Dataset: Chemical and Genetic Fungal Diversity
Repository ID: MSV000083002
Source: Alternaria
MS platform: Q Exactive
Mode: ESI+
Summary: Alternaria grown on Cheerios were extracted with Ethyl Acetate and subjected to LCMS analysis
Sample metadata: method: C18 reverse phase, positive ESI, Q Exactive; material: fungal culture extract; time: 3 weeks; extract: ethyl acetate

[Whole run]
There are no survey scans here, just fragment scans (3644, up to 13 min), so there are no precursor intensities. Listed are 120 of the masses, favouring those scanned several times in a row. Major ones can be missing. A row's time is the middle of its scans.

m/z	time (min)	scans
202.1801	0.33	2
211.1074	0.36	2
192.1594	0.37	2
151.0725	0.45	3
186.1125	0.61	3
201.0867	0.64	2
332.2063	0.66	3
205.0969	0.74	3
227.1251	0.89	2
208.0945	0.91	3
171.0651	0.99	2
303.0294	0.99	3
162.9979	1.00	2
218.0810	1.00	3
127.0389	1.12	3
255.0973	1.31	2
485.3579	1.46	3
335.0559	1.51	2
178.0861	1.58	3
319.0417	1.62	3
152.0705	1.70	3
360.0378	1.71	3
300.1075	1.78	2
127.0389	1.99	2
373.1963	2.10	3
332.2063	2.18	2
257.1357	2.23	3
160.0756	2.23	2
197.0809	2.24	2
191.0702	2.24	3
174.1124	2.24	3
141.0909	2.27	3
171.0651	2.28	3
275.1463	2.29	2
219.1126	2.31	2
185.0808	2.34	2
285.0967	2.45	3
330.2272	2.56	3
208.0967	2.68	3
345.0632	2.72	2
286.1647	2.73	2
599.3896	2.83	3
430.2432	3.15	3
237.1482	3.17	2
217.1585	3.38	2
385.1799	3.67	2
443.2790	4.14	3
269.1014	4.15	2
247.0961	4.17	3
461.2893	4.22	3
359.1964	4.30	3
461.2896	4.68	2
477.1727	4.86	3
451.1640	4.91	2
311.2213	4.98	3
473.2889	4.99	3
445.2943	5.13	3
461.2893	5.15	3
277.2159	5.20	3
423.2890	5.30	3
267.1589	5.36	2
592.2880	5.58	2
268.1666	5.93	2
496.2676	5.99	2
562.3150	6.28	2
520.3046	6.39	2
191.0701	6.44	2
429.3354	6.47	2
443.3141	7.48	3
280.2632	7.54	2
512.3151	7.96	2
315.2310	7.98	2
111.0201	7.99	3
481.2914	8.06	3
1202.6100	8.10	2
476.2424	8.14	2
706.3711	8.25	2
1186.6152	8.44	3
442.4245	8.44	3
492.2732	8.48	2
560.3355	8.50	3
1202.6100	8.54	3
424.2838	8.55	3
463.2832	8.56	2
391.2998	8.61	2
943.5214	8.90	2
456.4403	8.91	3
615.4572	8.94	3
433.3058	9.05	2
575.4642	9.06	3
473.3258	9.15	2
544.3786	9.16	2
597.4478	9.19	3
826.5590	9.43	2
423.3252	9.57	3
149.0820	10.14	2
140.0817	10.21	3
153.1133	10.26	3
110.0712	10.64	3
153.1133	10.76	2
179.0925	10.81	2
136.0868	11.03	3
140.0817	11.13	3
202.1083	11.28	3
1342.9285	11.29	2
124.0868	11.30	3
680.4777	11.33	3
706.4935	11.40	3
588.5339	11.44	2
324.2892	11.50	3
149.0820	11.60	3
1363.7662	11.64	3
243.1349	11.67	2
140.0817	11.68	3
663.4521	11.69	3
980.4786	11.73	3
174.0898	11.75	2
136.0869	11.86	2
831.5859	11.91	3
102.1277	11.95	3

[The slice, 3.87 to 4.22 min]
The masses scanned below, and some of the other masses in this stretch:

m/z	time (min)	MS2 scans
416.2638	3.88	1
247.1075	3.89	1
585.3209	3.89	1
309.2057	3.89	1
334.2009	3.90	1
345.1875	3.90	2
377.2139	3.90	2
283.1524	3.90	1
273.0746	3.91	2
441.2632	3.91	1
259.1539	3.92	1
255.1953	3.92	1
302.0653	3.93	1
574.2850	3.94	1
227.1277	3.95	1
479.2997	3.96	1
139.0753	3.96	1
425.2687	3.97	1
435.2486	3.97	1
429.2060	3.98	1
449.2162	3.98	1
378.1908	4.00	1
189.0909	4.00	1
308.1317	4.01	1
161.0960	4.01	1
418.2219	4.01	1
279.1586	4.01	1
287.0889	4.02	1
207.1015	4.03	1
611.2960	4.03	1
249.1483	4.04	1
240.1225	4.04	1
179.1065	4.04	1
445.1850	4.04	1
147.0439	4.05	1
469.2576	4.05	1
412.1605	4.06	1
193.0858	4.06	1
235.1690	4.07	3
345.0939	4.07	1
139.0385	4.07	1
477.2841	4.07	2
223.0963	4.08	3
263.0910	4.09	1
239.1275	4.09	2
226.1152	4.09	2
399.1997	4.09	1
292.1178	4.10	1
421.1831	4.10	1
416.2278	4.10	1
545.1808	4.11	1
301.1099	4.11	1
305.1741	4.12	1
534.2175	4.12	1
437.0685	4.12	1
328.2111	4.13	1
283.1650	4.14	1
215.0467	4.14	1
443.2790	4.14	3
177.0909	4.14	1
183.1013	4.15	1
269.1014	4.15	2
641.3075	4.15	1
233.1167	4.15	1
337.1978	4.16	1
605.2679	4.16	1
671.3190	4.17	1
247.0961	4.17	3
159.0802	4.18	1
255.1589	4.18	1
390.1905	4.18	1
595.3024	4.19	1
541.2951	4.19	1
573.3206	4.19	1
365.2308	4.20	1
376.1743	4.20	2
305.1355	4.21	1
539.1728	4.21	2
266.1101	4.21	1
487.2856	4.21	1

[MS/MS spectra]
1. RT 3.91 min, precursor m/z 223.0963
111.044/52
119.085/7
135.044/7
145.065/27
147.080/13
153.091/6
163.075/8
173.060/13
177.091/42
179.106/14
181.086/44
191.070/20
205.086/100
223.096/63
The ion is C12H15O4+.
Assigned peaks: m/z 111.044 C6H7O2+; m/z 119.085 C9H11+; m/z 135.044 C8H7O2+; m/z 145.065 C10H9O+; m/z 147.080 C10H11O+; m/z 153.091 C9H13O2+; m/z 163.075 C10H11O2+; m/z 173.060 C11H9O2+; m/z 177.091 C11H13O2+; m/z 179.106 C11H15O2+; m/z 181.086 C10H13O3+; m/z 191.070 C11H11O3+; m/z 205.086 C12H13O3+; m/z 223.096 C12H15O4+ (precursor)

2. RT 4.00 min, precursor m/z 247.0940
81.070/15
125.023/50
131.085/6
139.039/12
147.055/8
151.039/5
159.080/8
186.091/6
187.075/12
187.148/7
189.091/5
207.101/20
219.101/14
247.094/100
The ion is C12H16NaO4+. Another ion of the same compound would help confirm this.
Assigned peaks: m/z 81.070 C6H9+; m/z 125.023 C6H5O3+; m/z 131.085 C10H11+; m/z 139.039 C7H7O3+; m/z 151.039 C8H7O3+; m/z 159.080 C11H11O+; m/z 187.075 C12H11O2+; m/z 189.091 C12H13O2+; m/z 207.101 C12H15O3+; m/z 247.094 C12H16NaO4+ (precursor)

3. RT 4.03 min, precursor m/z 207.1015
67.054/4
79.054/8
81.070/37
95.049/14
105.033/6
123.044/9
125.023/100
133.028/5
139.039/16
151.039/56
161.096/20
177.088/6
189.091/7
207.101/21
The ion is C12H15O3+.
Assigned peaks: m/z 67.054 C5H7+; m/z 79.054 C6H7+; m/z 81.070 C6H9+; m/z 95.049 C6H7O+; m/z 105.033 C7H5O+; m/z 123.044 C7H7O2+; m/z 125.023 C6H5O3+; m/z 133.028 C8H5O2+; m/z 139.039 C7H7O3+; m/z 151.039 C8H7O3+; m/z 161.096 C11H13O+; m/z 189.091 C12H13O2+; m/z 207.101 C12H15O3+ (precursor)

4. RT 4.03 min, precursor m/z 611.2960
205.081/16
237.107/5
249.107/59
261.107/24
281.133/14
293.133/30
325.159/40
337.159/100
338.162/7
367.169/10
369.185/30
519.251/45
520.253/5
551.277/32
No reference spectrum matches. Formula: undetermined.

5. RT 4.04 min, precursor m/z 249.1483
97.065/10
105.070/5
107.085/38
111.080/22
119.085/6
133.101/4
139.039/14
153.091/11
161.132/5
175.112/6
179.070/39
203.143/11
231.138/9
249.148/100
The ion is C15H21O3+.
Assigned peaks: m/z 97.065 C6H9O+; m/z 105.070 C8H9+; m/z 107.085 C8H11+; m/z 111.080 C7H11O+; m/z 119.085 C9H11+; m/z 133.101 C10H13+; m/z 139.039 C7H7O3+; m/z 153.091 C9H13O2+; m/z 161.132 C12H17+; m/z 175.112 C12H15O+; m/z 179.070 C10H11O3+; m/z 203.143 C14H19O+; m/z 231.138 C15H19O2+; m/z 249.148 C15H21O3+ (precursor)

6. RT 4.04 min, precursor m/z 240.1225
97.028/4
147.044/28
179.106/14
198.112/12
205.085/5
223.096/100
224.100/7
The ion is C12H18NO4+.
Assigned peaks: m/z 147.044 C9H7O2+; m/z 179.106 C11H15O2+; m/z 198.112 C10H16NO3+; m/z 205.085 C12H13O3+; m/z 223.096 C12H15O4+

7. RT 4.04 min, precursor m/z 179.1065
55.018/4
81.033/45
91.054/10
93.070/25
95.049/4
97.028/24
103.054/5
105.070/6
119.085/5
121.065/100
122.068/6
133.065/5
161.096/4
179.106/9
The ion is C11H15O2+.
Assigned peaks: m/z 81.033 C5H5O+; m/z 91.054 C7H7+; m/z 93.070 C7H9+; m/z 95.049 C6H7O+; m/z 97.028 C5H5O2+; m/z 103.054 C8H7+; m/z 105.070 C8H9+; m/z 119.085 C9H11+; m/z 121.065 C8H9O+; m/z 133.065 C9H9O+; m/z 161.096 C11H13O+; m/z 179.106 C11H15O2+ (precursor)

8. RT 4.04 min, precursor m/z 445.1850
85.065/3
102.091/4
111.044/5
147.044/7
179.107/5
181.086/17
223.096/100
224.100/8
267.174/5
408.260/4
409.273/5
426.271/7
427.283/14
Ion formula probably C24H29O8+.
Assigned peaks: m/z 111.044 C6H7O2+; m/z 147.044 C9H7O2+; m/z 179.107 C11H15O2+; m/z 181.086 C10H13O3+; m/z 223.096 C12H15O4+; m/z 267.174 C19H23O+

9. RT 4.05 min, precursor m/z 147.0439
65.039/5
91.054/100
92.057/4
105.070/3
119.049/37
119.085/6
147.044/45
The ion is C9H7O2+.
Assigned peaks: m/z 65.039 C5H5+; m/z 91.054 C7H7+; m/z 119.049 C8H7O+; m/z 147.044 C9H7O2+ (precursor)

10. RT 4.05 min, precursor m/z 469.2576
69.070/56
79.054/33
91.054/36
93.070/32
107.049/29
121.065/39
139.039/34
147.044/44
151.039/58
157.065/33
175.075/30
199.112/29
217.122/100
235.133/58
Ion formula probably C28H37O6+.
Assigned peaks: m/z 69.070 C5H9+; m/z 79.054 C6H7+; m/z 91.054 C7H7+; m/z 93.070 C7H9+; m/z 107.049 C7H7O+; m/z 121.065 C8H9O+; m/z 139.039 C7H7O3+; m/z 147.044 C9H7O2+; m/z 151.039 C8H7O3+; m/z 157.065 C11H9O+; m/z 175.075 C11H11O2+; m/z 199.112 C14H15O+; m/z 217.122 C14H17O2+; m/z 235.133 C14H19O3+

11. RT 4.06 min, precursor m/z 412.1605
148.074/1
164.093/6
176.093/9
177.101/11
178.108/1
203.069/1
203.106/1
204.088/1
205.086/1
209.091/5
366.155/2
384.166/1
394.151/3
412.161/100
Ion formula probably C20H22N5O5+.
Assigned peaks: m/z 148.074 C7H8N4+•; m/z 164.093 C7H10N5+; m/z 176.093 C8H10N5+; m/z 177.101 C8H11N5+•; m/z 203.069 C12H11O3+; m/z 203.106 C13H15O2+; m/z 204.088 C9H10N5O+; m/z 205.086 C12H13O3+; m/z 209.091 C10H13N2O3+; m/z 366.155 C19H20N5O3+; m/z 384.166 C19H22N5O4+; m/z 394.151 C20H20N5O4+; m/z 412.161 C20H22N5O5+ (precursor)

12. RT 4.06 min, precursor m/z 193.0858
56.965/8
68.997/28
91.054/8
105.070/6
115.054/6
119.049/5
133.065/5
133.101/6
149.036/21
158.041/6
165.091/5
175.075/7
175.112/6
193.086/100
The ion is C11H13O3+.
Assigned peaks: m/z 68.997 C3HO2+; m/z 91.054 C7H7+; m/z 105.070 C8H9+; m/z 115.054 C9H7+; m/z 119.049 C8H7O+; m/z 133.065 C9H9O+; m/z 165.091 C10H13O2+; m/z 175.075 C11H11O2+; m/z 193.086 C11H13O3+ (precursor)

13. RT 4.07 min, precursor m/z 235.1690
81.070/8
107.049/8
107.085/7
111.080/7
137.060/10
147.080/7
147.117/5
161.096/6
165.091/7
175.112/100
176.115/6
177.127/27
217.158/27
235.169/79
The ion is C15H23O2+.
Assigned peaks: m/z 81.070 C6H9+; m/z 107.049 C7H7O+; m/z 107.085 C8H11+; m/z 111.080 C7H11O+; m/z 137.060 C8H9O2+; m/z 147.080 C10H11O+; m/z 147.117 C11H15+; m/z 161.096 C11H13O+; m/z 165.091 C10H13O2+; m/z 175.112 C12H15O+; m/z 177.127 C12H17O+; m/z 217.158 C15H21O+; m/z 235.169 C15H23O2+ (precursor)

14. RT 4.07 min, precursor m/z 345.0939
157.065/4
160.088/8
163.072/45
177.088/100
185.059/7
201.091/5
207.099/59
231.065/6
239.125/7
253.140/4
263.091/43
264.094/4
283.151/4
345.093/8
Likely formula C16H18O7 ([M+Na]+, ion C16H18NaO7+). A better scan would help confirm this.
Assigned peaks: m/z 163.072 C8H12NaO2+; m/z 177.088 C9H14NaO2+; m/z 185.059 C12H9O2+; m/z 201.091 C13H13O2+; m/z 231.065 C13H11O4+; m/z 263.091 C14H15O5+; m/z 345.093 C16H18NaO7+ (precursor)

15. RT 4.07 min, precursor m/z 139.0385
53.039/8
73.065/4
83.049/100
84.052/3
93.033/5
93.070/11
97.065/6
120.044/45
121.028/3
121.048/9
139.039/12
The ion is C7H7O3+.
Assigned peaks: m/z 53.039 C4H5+; m/z 83.049 C5H7O+; m/z 93.033 C6H5O+; m/z 139.039 C7H7O3+ (precursor)

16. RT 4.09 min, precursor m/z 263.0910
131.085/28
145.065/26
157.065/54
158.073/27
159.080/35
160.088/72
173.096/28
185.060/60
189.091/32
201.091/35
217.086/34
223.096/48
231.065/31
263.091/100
The ion is C14H15O5+.
Assigned peaks: m/z 131.085 C10H11+; m/z 145.065 C10H9O+; m/z 157.065 C11H9O+; m/z 158.073 C11H10O+•; m/z 159.080 C11H11O+; m/z 160.088 C11H12O+•; m/z 173.096 C12H13O+; m/z 185.060 C12H9O2+; m/z 189.091 C12H13O2+; m/z 201.091 C13H13O2+; m/z 217.086 C13H13O3+; m/z 231.065 C13H11O4+; m/z 263.091 C14H15O5+ (precursor)

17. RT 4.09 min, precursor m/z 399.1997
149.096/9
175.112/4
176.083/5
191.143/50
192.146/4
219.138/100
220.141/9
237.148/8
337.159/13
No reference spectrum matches. Formula candidates: C20H31O8+, score 0.13. Mass differences fit C6H12O6 to 219.138. By mass alone: 149.096 C10H13O+.

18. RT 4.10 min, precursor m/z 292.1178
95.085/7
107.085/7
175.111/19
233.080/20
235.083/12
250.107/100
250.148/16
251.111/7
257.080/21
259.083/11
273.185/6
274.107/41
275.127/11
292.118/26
The ion is C15H18NO5+.
Assigned peaks: m/z 95.085 C7H11+; m/z 107.085 C8H11+; m/z 175.111 C12H15O+; m/z 233.080 C13H13O4+; m/z 235.083 C12H13NO4+•; m/z 250.107 C13H16NO4+; m/z 257.080 C15H13O4+; m/z 259.083 C14H13NO4+•; m/z 274.107 C15H16NO4+; m/z 292.118 C15H18NO5+ (precursor)

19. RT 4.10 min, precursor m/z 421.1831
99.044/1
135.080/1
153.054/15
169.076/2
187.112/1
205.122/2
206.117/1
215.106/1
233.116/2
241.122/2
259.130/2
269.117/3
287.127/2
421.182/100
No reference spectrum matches. Formula: undetermined. Mass differences fit C6H10O5 to 259.130. By mass alone: 153.054 C8H9O3+, 135.080 C9H11O+, 99.044 C5H7O2+.

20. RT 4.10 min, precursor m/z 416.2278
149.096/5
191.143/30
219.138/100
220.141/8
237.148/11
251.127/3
Ion formula probably C20H34NO8+. Another ion of the same compound would help confirm this.
Assigned peaks: m/z 149.096 C10H13O+; m/z 191.143 C13H19O+; m/z 219.138 C14H19O2+; m/z 237.148 C14H21O3+

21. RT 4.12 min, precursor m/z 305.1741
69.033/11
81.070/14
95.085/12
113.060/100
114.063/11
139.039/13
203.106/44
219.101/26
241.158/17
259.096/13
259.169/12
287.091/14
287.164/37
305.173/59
The ion is C18H25O4+.
Assigned peaks: m/z 69.033 C4H5O+; m/z 81.070 C6H9+; m/z 95.085 C7H11+; m/z 113.060 C6H9O2+; m/z 139.039 C7H7O3+; m/z 203.106 C13H15O2+; m/z 219.101 C13H15O3+; m/z 241.158 C17H21O+; m/z 259.169 C17H23O2+; m/z 287.164 C18H23O3+; m/z 305.173 C18H25O4+ (precursor)

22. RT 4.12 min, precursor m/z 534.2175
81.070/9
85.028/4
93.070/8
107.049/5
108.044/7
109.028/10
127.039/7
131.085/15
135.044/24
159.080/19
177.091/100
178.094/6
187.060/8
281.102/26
Likely formula C23H32O13 ([M+NH4]+, ion C23H36NO13+).
Assigned peaks: m/z 81.070 C6H9+; m/z 85.028 C4H5O2+; m/z 93.070 C7H9+; m/z 107.049 C7H7O+; m/z 109.028 C6H5O2+; m/z 127.039 C6H7O3+; m/z 131.085 C10H11+; m/z 135.044 C8H7O2+; m/z 159.080 C11H11O+; m/z 177.091 C11H13O2+; m/z 187.060 C8H11O5+; m/z 281.102 C14H17O6+

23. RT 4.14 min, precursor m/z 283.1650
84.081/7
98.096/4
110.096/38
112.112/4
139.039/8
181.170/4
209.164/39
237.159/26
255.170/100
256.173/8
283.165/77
Likely formula C14H22N2O4 ([M+H]+, ion C14H23N2O4+).
Assigned peaks: m/z 84.081 C5H10N+; m/z 98.096 C6H12N+; m/z 110.096 C7H12N+; m/z 139.039 C7H7O3+; m/z 181.170 C11H21N2+; m/z 209.164 C12H21N2O+; m/z 237.159 C13H21N2O2+; m/z 255.170 C13H23N2O3+; m/z 283.165 C14H23N2O4+ (precursor)

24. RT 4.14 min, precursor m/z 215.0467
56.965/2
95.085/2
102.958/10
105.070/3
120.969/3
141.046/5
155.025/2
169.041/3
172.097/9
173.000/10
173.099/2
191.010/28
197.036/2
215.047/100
The ion is C11H12KO2+. Another ion of the same compound would help confirm this.

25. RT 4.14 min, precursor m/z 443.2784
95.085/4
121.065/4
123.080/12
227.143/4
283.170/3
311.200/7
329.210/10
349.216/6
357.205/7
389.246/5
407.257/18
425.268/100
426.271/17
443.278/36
The ion is C27H39O5+.
Assigned peaks: m/z 121.065 C8H9O+; m/z 123.080 C8H11O+; m/z 311.200 C21H27O2+; m/z 329.210 C21H29O3+; m/z 349.216 C24H29O2+; m/z 357.205 C22H29O4+; m/z 389.246 C27H33O2+; m/z 407.257 C27H35O3+; m/z 425.268 C27H37O4+; m/z 443.278 C27H39O5+ (precursor)

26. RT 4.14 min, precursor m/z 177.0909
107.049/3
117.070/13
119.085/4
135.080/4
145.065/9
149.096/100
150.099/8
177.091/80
The ion is C11H13O2+.
Assigned peaks: m/z 117.070 C9H9+; m/z 135.080 C9H11O+; m/z 145.065 C10H9O+; m/z 149.096 C10H13O+; m/z 177.091 C11H13O2+ (precursor)

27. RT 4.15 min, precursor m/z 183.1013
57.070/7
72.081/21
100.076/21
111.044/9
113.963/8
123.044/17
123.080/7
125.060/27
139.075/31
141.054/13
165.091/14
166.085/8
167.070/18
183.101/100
The ion is C10H15O3+.
Assigned peaks: m/z 57.070 C4H9+; m/z 111.044 C6H7O2+; m/z 123.044 C7H7O2+; m/z 123.080 C8H11O+; m/z 125.060 C7H9O2+; m/z 139.075 C8H11O2+; m/z 141.054 C7H9O3+; m/z 165.091 C10H13O2+; m/z 167.070 C9H11O3+; m/z 183.101 C10H15O3+ (precursor)

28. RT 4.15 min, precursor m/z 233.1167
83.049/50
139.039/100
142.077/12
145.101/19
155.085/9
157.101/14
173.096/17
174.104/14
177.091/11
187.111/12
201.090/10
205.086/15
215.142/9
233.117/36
The ion is C14H17O3+.
Assigned peaks: m/z 83.049 C5H7O+; m/z 139.039 C7H7O3+; m/z 142.077 C11H10+•; m/z 145.101 C11H13+; m/z 155.085 C12H11+; m/z 157.101 C12H13+; m/z 173.096 C12H13O+; m/z 174.104 C12H14O+•; m/z 177.091 C11H13O2+; m/z 187.111 C13H15O+; m/z 201.090 C13H13O2+; m/z 205.086 C12H13O3+; m/z 233.117 C14H17O3+ (precursor)

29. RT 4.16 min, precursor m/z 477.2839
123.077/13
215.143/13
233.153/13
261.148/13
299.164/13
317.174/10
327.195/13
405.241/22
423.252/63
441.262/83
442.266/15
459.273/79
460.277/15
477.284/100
The ion is C27H41O7+.
Assigned peaks: m/z 215.143 C15H19O+; m/z 233.153 C15H21O2+; m/z 261.148 C16H21O3+; m/z 299.164 C19H23O3+; m/z 317.174 C19H25O4+; m/z 327.195 C21H27O3+; m/z 405.241 C27H33O3+; m/z 423.252 C27H35O4+; m/z 441.262 C27H37O5+; m/z 459.273 C27H39O6+; m/z 477.284 C27H41O7+ (precursor)

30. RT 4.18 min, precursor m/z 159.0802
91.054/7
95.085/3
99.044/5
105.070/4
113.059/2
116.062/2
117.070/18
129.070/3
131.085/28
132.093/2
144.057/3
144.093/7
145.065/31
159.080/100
The ion is C11H11O+.
Assigned peaks: m/z 91.054 C7H7+; m/z 105.070 C8H9+; m/z 117.070 C9H9+; m/z 129.070 C10H9+; m/z 131.085 C10H11+; m/z 144.057 C10H8O+•; m/z 145.065 C10H9O+; m/z 159.080 C11H11O+ (precursor)

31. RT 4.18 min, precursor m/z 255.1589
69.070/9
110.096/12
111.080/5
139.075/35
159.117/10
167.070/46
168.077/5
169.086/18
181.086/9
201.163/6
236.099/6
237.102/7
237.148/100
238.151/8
Likely formula C14H22O4 ([M+H]+, ion C14H23O4+).
Ranked candidates for C14H22O4 [M+H]+: Nipyrone C, CCC(C)(O)CC(C)c1cc(OC)c(C)c(=O)o1, p=0.17; not listed, p=0.83
Assigned peaks: m/z 69.070 C5H9+; m/z 111.080 C7H11O+; m/z 139.075 C8H11O2+; m/z 159.117 C12H15+; m/z 167.070 C9H11O3+; m/z 169.086 C9H13O3+; m/z 181.086 C10H13O3+; m/z 237.148 C14H21O3+

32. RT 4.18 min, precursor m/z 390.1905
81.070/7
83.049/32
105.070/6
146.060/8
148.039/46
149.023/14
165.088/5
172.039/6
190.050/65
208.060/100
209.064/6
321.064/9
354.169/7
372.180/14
Likely formula C21H27NO6 ([M+H]+, ion C21H28NO6+).
Assigned peaks: m/z 81.070 C6H9+; m/z 83.049 C5H7O+; m/z 105.070 C8H9+; m/z 146.060 C9H8NO+; m/z 148.039 C8H6NO2+; m/z 149.023 C8H5O3+; m/z 172.039 C10H6NO2+; m/z 190.050 C10H8NO3+; m/z 208.060 C10H10NO4+; m/z 354.169 C21H24NO4+; m/z 372.180 C21H26NO5+

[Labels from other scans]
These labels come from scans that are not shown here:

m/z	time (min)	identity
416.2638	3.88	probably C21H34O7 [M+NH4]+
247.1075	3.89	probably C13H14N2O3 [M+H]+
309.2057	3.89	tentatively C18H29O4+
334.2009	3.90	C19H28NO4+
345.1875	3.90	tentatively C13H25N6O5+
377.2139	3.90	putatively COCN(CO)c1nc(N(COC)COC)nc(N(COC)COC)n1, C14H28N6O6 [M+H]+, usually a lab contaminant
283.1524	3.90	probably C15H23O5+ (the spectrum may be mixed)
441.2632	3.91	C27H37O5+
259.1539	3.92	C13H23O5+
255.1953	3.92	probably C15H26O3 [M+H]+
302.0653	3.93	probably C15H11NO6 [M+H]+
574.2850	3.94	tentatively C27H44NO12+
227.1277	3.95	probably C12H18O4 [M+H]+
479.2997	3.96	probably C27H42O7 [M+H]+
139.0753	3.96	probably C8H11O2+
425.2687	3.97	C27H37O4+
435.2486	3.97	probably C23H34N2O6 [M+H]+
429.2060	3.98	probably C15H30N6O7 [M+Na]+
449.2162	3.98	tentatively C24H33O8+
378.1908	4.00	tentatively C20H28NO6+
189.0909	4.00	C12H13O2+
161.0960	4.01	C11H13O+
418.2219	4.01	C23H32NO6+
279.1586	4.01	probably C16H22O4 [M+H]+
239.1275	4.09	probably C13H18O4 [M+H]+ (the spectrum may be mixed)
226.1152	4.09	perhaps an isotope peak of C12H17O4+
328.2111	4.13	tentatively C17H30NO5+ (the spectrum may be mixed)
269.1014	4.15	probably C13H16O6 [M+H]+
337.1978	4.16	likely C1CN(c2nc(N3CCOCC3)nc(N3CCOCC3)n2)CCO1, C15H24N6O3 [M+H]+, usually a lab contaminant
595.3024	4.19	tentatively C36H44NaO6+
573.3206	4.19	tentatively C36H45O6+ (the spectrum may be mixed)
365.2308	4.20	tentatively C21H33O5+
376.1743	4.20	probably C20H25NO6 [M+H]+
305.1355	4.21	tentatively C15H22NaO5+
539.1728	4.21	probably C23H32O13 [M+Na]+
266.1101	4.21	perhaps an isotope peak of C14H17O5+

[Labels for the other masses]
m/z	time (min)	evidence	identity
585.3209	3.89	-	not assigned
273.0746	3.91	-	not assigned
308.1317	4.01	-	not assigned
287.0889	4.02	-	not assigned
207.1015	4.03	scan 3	C12H15O3+
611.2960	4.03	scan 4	not assigned
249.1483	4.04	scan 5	C15H21O3+
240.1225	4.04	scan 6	C12H18NO4+
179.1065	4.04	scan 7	C11H15O2+
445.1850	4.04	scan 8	tentatively C24H29O8+
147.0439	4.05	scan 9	C9H7O2+
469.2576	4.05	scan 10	tentatively C28H37O6+
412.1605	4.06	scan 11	tentatively C20H22N5O5+
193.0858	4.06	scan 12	C11H13O3+
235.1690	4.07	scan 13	C15H23O2+
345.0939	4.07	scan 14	probably C16H18O7 [M+Na]+
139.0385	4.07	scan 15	C7H7O3+
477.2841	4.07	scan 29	C27H41O7+
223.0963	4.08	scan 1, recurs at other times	C12H15O4+ (perhaps background, or a peak's tail)
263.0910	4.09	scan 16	C14H15O5+
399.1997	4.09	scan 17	not assigned
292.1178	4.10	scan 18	C15H18NO5+
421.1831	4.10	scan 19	not assigned
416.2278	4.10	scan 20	tentatively C20H34NO8+
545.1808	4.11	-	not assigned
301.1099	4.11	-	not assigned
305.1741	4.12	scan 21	C18H25O4+
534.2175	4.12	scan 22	probably C23H32O13 [M+NH4]+
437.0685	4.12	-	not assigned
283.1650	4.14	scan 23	probably C14H22N2O4 [M+H]+
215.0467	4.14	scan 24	probably C11H12KO2+
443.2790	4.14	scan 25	C27H39O5+
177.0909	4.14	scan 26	C11H13O2+
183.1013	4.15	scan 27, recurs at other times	C10H15O3+ (perhaps background, or a peak's tail)
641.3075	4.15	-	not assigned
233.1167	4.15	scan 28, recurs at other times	C14H17O3+ (perhaps background, or a peak's tail)
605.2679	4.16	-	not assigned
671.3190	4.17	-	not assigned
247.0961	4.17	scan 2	probably C12H16NaO4+
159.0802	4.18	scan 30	C11H11O+
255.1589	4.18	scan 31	probably C14H22O4 [M+H]+
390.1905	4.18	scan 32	probably C21H27NO6 [M+H]+
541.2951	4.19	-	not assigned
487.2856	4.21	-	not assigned